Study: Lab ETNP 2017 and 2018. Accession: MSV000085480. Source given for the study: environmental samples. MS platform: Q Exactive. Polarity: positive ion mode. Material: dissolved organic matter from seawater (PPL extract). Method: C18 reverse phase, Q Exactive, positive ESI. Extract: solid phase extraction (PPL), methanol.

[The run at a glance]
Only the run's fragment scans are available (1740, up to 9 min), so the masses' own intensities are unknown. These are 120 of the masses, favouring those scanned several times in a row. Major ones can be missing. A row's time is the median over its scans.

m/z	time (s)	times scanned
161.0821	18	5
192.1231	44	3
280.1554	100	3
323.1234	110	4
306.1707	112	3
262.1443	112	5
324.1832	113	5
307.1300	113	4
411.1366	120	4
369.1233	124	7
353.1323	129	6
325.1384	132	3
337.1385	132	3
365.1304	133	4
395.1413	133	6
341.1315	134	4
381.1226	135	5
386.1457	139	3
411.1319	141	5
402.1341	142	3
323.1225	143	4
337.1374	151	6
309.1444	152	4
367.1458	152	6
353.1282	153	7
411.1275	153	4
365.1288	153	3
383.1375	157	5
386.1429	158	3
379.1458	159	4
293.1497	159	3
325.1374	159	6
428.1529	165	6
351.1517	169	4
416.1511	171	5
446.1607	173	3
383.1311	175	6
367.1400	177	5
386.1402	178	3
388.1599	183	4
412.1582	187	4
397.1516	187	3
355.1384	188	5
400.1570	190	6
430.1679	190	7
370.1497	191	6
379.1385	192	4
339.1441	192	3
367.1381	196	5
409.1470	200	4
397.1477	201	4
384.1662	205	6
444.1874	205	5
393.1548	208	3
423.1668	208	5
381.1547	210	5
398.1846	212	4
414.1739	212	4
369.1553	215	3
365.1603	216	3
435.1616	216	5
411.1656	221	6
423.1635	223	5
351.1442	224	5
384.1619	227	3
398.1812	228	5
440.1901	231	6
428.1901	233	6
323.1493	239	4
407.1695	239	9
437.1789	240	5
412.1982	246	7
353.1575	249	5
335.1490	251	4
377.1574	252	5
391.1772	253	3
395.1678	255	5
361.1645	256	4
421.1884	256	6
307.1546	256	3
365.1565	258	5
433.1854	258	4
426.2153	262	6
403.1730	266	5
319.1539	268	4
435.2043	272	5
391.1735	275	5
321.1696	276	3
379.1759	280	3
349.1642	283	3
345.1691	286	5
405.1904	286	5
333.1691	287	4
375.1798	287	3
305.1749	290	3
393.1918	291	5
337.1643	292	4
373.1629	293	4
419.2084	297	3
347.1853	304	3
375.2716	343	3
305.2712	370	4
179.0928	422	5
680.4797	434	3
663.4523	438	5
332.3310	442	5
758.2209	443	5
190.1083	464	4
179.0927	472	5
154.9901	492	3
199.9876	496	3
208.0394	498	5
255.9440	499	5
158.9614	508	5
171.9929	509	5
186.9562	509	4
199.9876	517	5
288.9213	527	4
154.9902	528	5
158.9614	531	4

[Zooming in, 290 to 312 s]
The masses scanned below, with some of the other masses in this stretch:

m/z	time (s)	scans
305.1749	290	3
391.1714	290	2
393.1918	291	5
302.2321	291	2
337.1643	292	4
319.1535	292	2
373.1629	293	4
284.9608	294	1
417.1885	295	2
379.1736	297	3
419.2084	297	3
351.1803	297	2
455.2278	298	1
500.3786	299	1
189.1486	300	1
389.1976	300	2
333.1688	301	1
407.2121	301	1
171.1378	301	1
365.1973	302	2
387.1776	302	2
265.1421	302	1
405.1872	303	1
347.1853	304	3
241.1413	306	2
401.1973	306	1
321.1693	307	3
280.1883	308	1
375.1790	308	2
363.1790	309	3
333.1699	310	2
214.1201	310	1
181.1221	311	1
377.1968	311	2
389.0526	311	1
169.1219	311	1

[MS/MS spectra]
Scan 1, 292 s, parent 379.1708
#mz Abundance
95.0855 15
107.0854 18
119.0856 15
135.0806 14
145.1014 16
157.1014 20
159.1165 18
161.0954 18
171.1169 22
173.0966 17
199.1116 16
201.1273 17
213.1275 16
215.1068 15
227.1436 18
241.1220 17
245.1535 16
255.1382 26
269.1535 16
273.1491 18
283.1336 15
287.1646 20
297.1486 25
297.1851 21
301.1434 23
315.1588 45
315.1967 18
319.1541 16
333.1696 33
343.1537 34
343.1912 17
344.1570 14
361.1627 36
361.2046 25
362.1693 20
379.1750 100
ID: Probably not a sample metabolite as such: calcium adduct ion, CaC15H33NO5S+. Confidence 0.60.

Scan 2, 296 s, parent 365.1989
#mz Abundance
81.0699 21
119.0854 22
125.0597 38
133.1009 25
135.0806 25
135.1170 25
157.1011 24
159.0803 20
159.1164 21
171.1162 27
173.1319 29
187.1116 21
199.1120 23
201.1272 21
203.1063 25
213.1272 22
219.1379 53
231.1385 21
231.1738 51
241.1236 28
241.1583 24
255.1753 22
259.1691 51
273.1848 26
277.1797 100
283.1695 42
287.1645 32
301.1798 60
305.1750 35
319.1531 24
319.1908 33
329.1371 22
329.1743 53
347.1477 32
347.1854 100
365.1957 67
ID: Low-mass fragments fit 173.1319 C13H17+, 171.1162 C13H15+, 159.1164 C12H15+, 157.1011 C12H13+, 135.1170 C10H15+, 135.0806 C9H11O+, 133.1009 C10H13+, 125.0597 C7H9O2+, 119.0854 C9H11+, 81.0699 C6H9+. No confident formula. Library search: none.

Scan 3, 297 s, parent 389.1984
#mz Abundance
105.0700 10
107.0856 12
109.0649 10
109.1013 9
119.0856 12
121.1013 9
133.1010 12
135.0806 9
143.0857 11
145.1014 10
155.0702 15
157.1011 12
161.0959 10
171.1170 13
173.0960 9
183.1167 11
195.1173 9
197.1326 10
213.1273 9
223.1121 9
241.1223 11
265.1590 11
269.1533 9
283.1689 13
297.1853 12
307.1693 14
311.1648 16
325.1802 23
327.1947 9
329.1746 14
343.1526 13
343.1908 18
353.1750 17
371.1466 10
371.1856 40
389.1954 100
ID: Low-mass fragments fit 171.1170 C13H15+, 157.1011 C12H13+, 155.0702 C8H11O3+, 145.1014 C11H13+, 143.0857 C11H11+, 135.0806 C9H11O+, 133.1010 C10H13+, 121.1013 C9H13+, 119.0856 C9H11+, 109.1013 C8H13+, 109.0649 C7H9O+, 107.0856 C8H11+, 105.0700 C8H9+. No confident formula. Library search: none.

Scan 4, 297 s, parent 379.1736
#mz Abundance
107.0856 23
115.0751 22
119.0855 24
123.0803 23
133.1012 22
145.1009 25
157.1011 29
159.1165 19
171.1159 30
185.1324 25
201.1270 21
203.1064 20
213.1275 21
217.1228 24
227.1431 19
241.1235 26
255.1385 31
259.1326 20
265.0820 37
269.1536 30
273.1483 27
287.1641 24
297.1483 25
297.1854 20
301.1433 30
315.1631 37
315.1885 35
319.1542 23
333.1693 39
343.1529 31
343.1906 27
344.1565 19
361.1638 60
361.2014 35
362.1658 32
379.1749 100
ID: Likely formula C20H26O7 ([M+H]+, ion C20H27O7+). Confidence 0.89.
Fragment ions: m/z 379.1749 C20H27O7+ (precursor); m/z 361.1638 C20H25O6+ (loss of H2O); m/z 343.1529 C20H23O5+ (loss of 2 H2O); m/z 333.1693 C19H25O5+ (loss of CH2O2); m/z 319.1542 C18H23O5+ (loss of C2H4O2); m/z 301.1433 C18H21O4+ (loss of C2H6O3); m/z 297.1483 C19H21O3+; m/z 287.1641 C18H23O3+ (loss of C2H4O4); m/z 273.1483 C17H21O3+ (loss of C3H6O4); m/z 269.1536 C18H21O2+ (loss of C2H6O5); m/z 259.1326 C16H19O3+ (loss of C4H8O4); m/z 255.1385 C17H19O2+ (loss of C3H8O5); m/z 227.1431 C16H19O+ (loss of C4H8O6); m/z 217.1228 C14H17O2+ (loss of C6H10O5); m/z 213.1275 C15H17O+ (loss of C5H10O6); m/z 203.1064 C13H15O2+ (loss of C7H12O5); m/z 201.1270 C14H17O+ (loss of C6H10O6); m/z 185.1324 C14H17+ (loss of C6H10O7); m/z 171.1159 C13H15+; m/z 159.1165 C12H15+; m/z 157.1011 C12H13+; m/z 145.1009 C11H13+; m/z 133.1012 C10H13+; m/z 123.0803 C8H11O+; m/z 119.0855 C9H11+; m/z 115.0751 C6H11O2+; m/z 107.0856 C8H11+

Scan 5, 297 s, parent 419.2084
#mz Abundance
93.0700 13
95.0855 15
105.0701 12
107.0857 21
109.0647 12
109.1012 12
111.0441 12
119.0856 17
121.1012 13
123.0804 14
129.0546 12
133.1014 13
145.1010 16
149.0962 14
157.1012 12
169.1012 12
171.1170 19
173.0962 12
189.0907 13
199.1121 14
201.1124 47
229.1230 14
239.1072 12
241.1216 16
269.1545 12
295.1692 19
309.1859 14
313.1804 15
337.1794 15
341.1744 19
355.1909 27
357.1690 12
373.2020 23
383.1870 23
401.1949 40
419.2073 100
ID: Precursor loses 2 H2O to 383.1870. Low-mass fragments fit 171.1170 C13H15+, 169.1012 C13H13+, 157.1012 C12H13+, 149.0962 C10H13O+, 145.1010 C11H13+, 133.1014 C10H13+, 129.0546 C6H9O3+, 123.0804 C8H11O+, 121.1012 C9H13+, 119.0856 C9H11+, 111.0441 C6H7O2+, 109.1012 C8H13+, 109.0647 C7H9O+, 107.0857 C8H11+, 105.0701 C8H9+, 95.0855 C7H11+, 93.0700 C7H9+. No confident formula. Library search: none.

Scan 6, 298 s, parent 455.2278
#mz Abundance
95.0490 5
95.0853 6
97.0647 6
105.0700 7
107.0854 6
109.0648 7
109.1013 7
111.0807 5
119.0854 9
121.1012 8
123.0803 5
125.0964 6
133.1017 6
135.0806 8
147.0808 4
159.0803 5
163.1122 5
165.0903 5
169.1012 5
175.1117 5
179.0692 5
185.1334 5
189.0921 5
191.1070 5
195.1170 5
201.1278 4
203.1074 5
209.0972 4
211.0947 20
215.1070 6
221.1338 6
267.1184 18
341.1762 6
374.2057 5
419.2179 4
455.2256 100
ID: Low-mass fragments fit 169.1012 C13H13+, 163.1122 C11H15O+, 135.0806 C9H11O+, 133.1017 C10H13+, 125.0964 C8H13O+, 123.0803 C8H11O+, 121.1012 C9H13+, 119.0854 C9H11+, 111.0807 C7H11O+, 109.1013 C8H13+, 109.0648 C7H9O+, 107.0854 C8H11+, 105.0700 C8H9+, 97.0647 C6H9O+, 95.0853 C7H11+, 95.0490 C6H7O+. No confident formula. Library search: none.

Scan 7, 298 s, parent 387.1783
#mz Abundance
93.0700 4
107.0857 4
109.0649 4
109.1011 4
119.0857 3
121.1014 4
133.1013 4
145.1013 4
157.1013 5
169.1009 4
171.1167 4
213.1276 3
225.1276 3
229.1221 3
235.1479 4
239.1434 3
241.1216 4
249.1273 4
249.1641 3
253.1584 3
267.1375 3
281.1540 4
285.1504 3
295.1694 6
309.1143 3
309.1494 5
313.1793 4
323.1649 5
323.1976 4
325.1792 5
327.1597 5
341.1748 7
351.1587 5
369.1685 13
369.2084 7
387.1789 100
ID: Precursor loses H2O to 369.1685, C2H2O3 to 313.1793, C6H10O4 to 241.1216. Low-mass fragments fit 171.1167 C13H15+, 169.1009 C13H13+, 157.1013 C12H13+, 145.1013 C11H13+, 133.1013 C10H13+, 121.1014 C9H13+, 119.0857 C9H11+, 109.1011 C8H13+, 109.0649 C7H9O+, 107.0857 C8H11+, 93.0700 C7H9+. No confident formula. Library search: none.

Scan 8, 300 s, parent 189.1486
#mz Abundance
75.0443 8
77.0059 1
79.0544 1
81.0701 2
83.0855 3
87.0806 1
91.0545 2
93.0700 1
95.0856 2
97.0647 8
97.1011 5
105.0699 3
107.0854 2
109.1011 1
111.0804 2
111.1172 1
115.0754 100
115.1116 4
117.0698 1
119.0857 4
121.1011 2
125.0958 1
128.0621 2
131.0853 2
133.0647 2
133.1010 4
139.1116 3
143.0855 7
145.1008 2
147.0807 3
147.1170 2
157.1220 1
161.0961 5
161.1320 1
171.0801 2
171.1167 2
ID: Likely formula C10H20O3 ([M+H]+, ion C10H21O3+). Confidence 0.89.
Fragment ions: m/z 115.1116 C7H15O+ (loss of C3H6O2); m/z 115.0754 C6H11O2+ (loss of C4H10O); m/z 97.1011 C7H13+ (loss of C3H8O3); m/z 97.0647 C6H9O+; m/z 75.0443 C3H7O2+ (loss of C7H14O)

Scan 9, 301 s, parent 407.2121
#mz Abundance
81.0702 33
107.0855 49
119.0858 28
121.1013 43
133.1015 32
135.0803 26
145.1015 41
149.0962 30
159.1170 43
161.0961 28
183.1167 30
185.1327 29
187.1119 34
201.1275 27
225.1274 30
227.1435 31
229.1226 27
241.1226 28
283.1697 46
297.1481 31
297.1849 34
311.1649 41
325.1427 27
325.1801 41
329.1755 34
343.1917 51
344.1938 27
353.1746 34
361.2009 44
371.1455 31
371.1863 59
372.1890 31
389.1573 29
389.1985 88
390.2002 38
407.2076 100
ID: Probably not a sample metabolite as such: calcium adduct ion, CaC16H37N3O4S+. A better scan would help confirm this. Confidence 0.70.

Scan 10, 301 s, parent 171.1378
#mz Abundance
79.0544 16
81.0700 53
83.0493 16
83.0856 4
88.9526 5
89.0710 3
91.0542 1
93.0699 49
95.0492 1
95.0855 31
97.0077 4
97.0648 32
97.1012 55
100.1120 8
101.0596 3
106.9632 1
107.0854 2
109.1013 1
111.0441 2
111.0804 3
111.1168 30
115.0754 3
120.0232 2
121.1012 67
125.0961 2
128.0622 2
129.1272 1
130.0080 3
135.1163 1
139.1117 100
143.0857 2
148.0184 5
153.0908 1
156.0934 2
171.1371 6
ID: A weak lead: FA 9:1 methyl ester, C10H18O2, [M+H]+. Confidence 0.54.
Fragment ions: m/z 171.1371 C10H19O2+ (precursor); m/z 139.1117 C9H15O+ (loss of CH4O); m/z 121.1012 C9H13+; m/z 111.1168 C8H15+ (loss of C2H4O2); m/z 97.1012 C7H13+ (loss of C3H6O2); m/z 97.0648 C6H9O+ (loss of C4H10O); m/z 95.0855 C7H11+ (loss of C3H8O2); m/z 93.0699 C7H9+; m/z 83.0493 C5H7O+ (loss of C5H12O); m/z 81.0700 C6H9+ (loss of C4H10O2); m/z 79.0544 C6H7+

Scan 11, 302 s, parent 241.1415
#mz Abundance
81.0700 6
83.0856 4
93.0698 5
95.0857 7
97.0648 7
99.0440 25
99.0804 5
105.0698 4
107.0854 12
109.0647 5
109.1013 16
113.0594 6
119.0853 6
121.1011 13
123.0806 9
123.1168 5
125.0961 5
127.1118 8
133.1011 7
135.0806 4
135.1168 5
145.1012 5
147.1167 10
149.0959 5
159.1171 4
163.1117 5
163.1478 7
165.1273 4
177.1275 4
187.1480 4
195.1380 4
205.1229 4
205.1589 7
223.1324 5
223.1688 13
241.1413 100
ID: Best ion formula, uncertain: C11H22NaO4+. Confidence 0.56.
Fragment ions: m/z 241.1413 C11H22NaO4+ (precursor); m/z 165.1273 C11H17O+; m/z 163.1117 C11H15O+; m/z 149.0959 C10H13O+; m/z 147.1167 C11H15+; m/z 145.1012 C11H13+; m/z 135.1168 C10H15+; m/z 135.0806 C9H11O+; m/z 133.1011 C10H13+; m/z 127.1118 C8H15O+ (loss of C3H7NaO3); m/z 125.0961 C8H13O+; m/z 123.1168 C9H15+; m/z 123.0806 C8H11O+; m/z 121.1011 C9H13+; m/z 119.0853 C9H11+; m/z 113.0594 C6H9O2+; m/z 109.1013 C8H13+; m/z 109.0647 C7H9O+; m/z 107.0854 C8H11+; m/z 105.0698 C8H9+; m/z 99.0804 C6H11O+ (loss of C5H11NaO3); m/z 99.0440 C5H7O2+; m/z 97.0648 C6H9O+; m/z 95.0857 C7H11+; m/z 93.0698 C7H9+; m/z 83.0856 C6H11+ (loss of C5H11NaO4); m/z 81.0700 C6H9+

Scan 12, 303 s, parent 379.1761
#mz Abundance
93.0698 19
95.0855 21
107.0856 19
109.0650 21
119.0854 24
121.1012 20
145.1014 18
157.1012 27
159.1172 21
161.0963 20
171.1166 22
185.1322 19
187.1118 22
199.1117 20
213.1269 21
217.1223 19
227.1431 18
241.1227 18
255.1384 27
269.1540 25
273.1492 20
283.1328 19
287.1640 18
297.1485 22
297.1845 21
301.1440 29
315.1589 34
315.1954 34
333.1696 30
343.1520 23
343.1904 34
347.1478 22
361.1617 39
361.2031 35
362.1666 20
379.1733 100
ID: Likely formula C20H26O7 ([M+H]+, ion C20H27O7+). Confidence 0.94.
Fragment ions: m/z 379.1733 C20H27O7+ (precursor); m/z 347.1478 C19H23O6+ (loss of CH4O); m/z 333.1696 C19H25O5+ (loss of CH2O2); m/z 315.1589 C19H23O4+ (loss of CH2O2 + H2O); m/z 301.1440 C18H21O4+ (loss of C2H6O3); m/z 297.1485 C19H21O3+; m/z 287.1640 C18H23O3+ (loss of C2H4O4); m/z 283.1328 C18H19O3+; m/z 273.1492 C17H21O3+ (loss of C3H6O4); m/z 269.1540 C18H21O2+ (loss of C2H6O5); m/z 255.1384 C17H19O2+ (loss of C3H8O5); m/z 241.1227 C16H17O2+ (loss of C4H10O5); m/z 227.1431 C16H19O+ (loss of C4H8O6); m/z 217.1223 C14H17O2+ (loss of C6H10O5); m/z 213.1269 C15H17O+ (loss of C5H10O6); m/z 199.1117 C14H15O+ (loss of C6H12O6); m/z 187.1118 C13H15O+ (loss of C7H12O6); m/z 185.1322 C14H17+ (loss of C6H10O7); m/z 171.1166 C13H15+; m/z 161.0963 C11H13O+; m/z 159.1172 C12H15+; m/z 157.1012 C12H13+; m/z 145.1014 C11H13+; m/z 121.1012 C9H13+; m/z 119.0854 C9H11+; m/z 109.0650 C7H9O+; m/z 107.0856 C8H11+; m/z 95.0855 C7H11+; m/z 93.0698 C7H9+

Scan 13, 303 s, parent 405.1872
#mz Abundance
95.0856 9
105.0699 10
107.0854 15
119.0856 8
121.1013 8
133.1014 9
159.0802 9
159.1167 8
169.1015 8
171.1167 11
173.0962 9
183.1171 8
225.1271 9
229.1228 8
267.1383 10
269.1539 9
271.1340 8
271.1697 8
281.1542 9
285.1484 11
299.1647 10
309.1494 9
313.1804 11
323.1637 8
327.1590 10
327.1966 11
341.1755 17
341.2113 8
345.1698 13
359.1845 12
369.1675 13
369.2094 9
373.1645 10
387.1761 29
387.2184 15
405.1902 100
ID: Best ion formula, uncertain: C20H30NaO7+. This spectrum alone may not be enough to confirm it. Confidence 0.53.
Fragment ions: m/z 405.1902 C20H30NaO7+ (precursor); m/z 345.1698 C20H25O5+; m/z 327.1590 C20H23O4+; m/z 313.1804 C20H25O3+; m/z 309.1494 C20H21O3+; m/z 299.1647 C19H23O3+; m/z 285.1484 C18H21O3+; m/z 281.1542 C19H21O2+; m/z 271.1697 C18H23O2+; m/z 269.1539 C18H21O2+; m/z 267.1383 C18H19O2+; m/z 229.1228 C15H17O2+; m/z 183.1171 C14H15+; m/z 173.0962 C12H13O+; m/z 171.1167 C13H15+; m/z 169.1015 C13H13+; m/z 159.1167 C12H15+; m/z 159.0802 C11H11O+; m/z 133.1014 C10H13+; m/z 121.1013 C9H13+; m/z 119.0856 C9H11+; m/z 107.0854 C8H11+; m/z 105.0699 C8H9+; m/z 95.0856 C7H11+
Possible structures for C20H30O7 [M+Na]+ (probability): Botcinin I, CCCCC(=O)C=CC(=O)OC1C(C)OC2(C)C(O)C(C)C(=O)OC2C1C 11%; none of these 89%

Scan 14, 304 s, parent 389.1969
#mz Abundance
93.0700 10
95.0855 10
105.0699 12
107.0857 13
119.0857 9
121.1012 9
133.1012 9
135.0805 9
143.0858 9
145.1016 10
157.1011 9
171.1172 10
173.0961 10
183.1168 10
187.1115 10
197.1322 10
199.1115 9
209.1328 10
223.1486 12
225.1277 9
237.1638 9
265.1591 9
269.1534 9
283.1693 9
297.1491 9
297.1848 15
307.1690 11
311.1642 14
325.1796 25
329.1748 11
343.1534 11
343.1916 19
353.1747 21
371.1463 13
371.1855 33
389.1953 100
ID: Likely formula C22H28O6 ([M+H]+, ion C22H29O6+). Confidence 0.78.
Fragment ions: m/z 389.1953 C22H29O6+ (precursor); m/z 371.1855 C22H27O5+ (loss of H2O); m/z 353.1747 C22H25O4+ (loss of 2 H2O); m/z 343.1916 C21H27O4+ (loss of CH2O2); m/z 343.1534 C20H23O5+ (loss of C2H6O); m/z 329.1748 C20H25O4+ (loss of C2H4O2); m/z 325.1796 C21H25O3+ (loss of CH2O2 + H2O); m/z 311.1642 C20H23O3+ (loss of C2H6O3); m/z 307.1690 C21H23O2+; m/z 297.1848 C20H25O2+ (loss of C2H4O4); m/z 297.1491 C19H21O3+ (loss of C3H8O3); m/z 283.1693 C19H23O2+ (loss of C3H6O4); m/z 269.1534 C18H21O2+ (loss of C4H8O4); m/z 265.1591 C19H21O+ (loss of C3H8O5); m/z 237.1638 C18H21+ (loss of C4H8O6); m/z 225.1277 C16H17O+ (loss of C6H12O5); m/z 223.1486 C17H19+ (loss of C5H10O6); m/z 209.1328 C16H17+ (loss of C6H12O6); m/z 199.1115 C14H15O+ (loss of C8H14O5); m/z 197.1322 C15H17+ (loss of C7H12O6); m/z 187.1115 C13H15O+; m/z 183.1168 C14H15+; m/z 173.0961 C12H13O+; m/z 171.1172 C13H15+; m/z 157.1011 C12H13+; m/z 145.1016 C11H13+; m/z 143.0858 C11H11+; m/z 135.0805 C9H11O+; m/z 133.1012 C10H13+; m/z 121.1012 C9H13+; m/z 119.0857 C9H11+; m/z 107.0857 C8H11+; m/z 105.0699 C8H9+; m/z 95.0855 C7H11+; m/z 93.0700 C7H9+

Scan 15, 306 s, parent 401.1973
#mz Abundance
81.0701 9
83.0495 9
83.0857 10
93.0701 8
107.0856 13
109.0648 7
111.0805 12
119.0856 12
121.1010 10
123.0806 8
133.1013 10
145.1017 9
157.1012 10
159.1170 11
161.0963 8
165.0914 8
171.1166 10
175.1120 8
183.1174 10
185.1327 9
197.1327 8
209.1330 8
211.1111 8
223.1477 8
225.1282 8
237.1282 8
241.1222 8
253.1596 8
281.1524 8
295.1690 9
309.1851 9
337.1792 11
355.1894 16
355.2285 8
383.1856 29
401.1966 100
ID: Low-mass fragments fit 171.1166 C13H15+, 165.0914 C10H13O2+, 159.1170 C12H15+, 157.1012 C12H13+, 145.1017 C11H13+, 133.1013 C10H13+, 123.0806 C8H11O+, 121.1010 C9H13+, 119.0856 C9H11+, 111.0805 C7H11O+, 109.0648 C7H9O+, 107.0856 C8H11+, 93.0701 C7H9+, 83.0857 C6H11+, 83.0495 C5H7O+, 81.0701 C6H9+. No confident formula. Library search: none.

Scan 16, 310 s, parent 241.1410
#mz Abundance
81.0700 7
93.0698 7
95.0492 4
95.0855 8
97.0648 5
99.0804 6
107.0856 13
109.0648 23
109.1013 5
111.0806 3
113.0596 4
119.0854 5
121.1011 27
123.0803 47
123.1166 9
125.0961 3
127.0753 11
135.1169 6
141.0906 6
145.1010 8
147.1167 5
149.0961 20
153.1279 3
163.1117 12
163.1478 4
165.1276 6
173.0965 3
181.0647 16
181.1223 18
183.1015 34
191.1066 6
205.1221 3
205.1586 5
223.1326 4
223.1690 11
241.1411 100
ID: Best ion formula, uncertain: C11H22NaO4+. This ion alone may not settle the call. Confidence 0.70.
Fragment ions: m/z 241.1411 C11H22NaO4+ (precursor); m/z 181.1223 C11H17O2+; m/z 165.1276 C11H17O+; m/z 163.1117 C11H15O+; m/z 153.1279 C10H17O+; m/z 149.0961 C10H13O+; m/z 147.1167 C11H15+; m/z 145.1010 C11H13+; m/z 141.0906 C8H13O2+; m/z 135.1169 C10H15+; m/z 127.0753 C7H11O2+; m/z 125.0961 C8H13O+; m/z 123.1166 C9H15+; m/z 123.0803 C8H11O+; m/z 121.1011 C9H13+; m/z 119.0854 C9H11+; m/z 113.0596 C6H9O2+; m/z 111.0806 C7H11O+; m/z 109.1013 C8H13+; m/z 109.0648 C7H9O+; m/z 107.0856 C8H11+; m/z 99.0804 C6H11O+ (loss of C5H11NaO3); m/z 97.0648 C6H9O+; m/z 95.0855 C7H11+; m/z 95.0492 C6H7O+; m/z 93.0698 C7H9+; m/z 81.0700 C6H9+

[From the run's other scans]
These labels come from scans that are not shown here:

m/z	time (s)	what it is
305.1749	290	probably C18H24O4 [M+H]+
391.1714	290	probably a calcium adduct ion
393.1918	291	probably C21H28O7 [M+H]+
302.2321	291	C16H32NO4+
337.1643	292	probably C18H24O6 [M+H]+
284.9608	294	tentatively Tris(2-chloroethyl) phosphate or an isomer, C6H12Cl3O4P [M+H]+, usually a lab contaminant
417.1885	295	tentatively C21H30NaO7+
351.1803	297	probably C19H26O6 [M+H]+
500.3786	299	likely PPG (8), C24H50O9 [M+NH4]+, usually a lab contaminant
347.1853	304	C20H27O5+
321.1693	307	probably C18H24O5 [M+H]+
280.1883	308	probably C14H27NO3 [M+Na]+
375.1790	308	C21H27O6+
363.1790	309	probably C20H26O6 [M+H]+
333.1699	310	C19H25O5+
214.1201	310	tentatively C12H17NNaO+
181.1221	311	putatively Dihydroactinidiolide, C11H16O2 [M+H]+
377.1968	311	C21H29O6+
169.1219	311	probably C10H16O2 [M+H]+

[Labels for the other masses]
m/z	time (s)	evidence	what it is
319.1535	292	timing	probably [M+H-H2O]+ of the molecule that gives 337.1643 (C18H24O6)
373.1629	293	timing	probably [M+Na]+ of the molecule that gives 351.1803 (C19H26O6)
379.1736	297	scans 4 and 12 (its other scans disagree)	probably C20H26O7 [M+H]+
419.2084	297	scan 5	unknown
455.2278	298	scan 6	unknown
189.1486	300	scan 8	probably C10H20O3 [M+H]+
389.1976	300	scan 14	probably C22H28O6 [M+H]+
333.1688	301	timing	probably [M+H-H2O]+ of the molecule that gives 351.1803 (C19H26O6)
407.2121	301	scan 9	probably a calcium adduct ion
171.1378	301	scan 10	tentatively FA 9:1 methyl ester, C10H18O2 [M+H]+
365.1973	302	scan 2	unknown
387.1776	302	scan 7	unknown
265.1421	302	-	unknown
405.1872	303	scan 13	tentatively C20H30NaO7+
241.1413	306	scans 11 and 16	tentatively C11H22NaO4+
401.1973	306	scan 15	unknown
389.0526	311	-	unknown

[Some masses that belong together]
- At 292 s, 2 masses probably come from one molecule, C18H24O6: 337.1643 [M+H]+ and 319.1535 [M+H-H2O]+.
- At 297 s, 3 masses probably come from one molecule, C19H26O6: 351.1803 [M+H]+, 373.1629 [M+Na]+ and 333.1688 [M+H-H2O]+.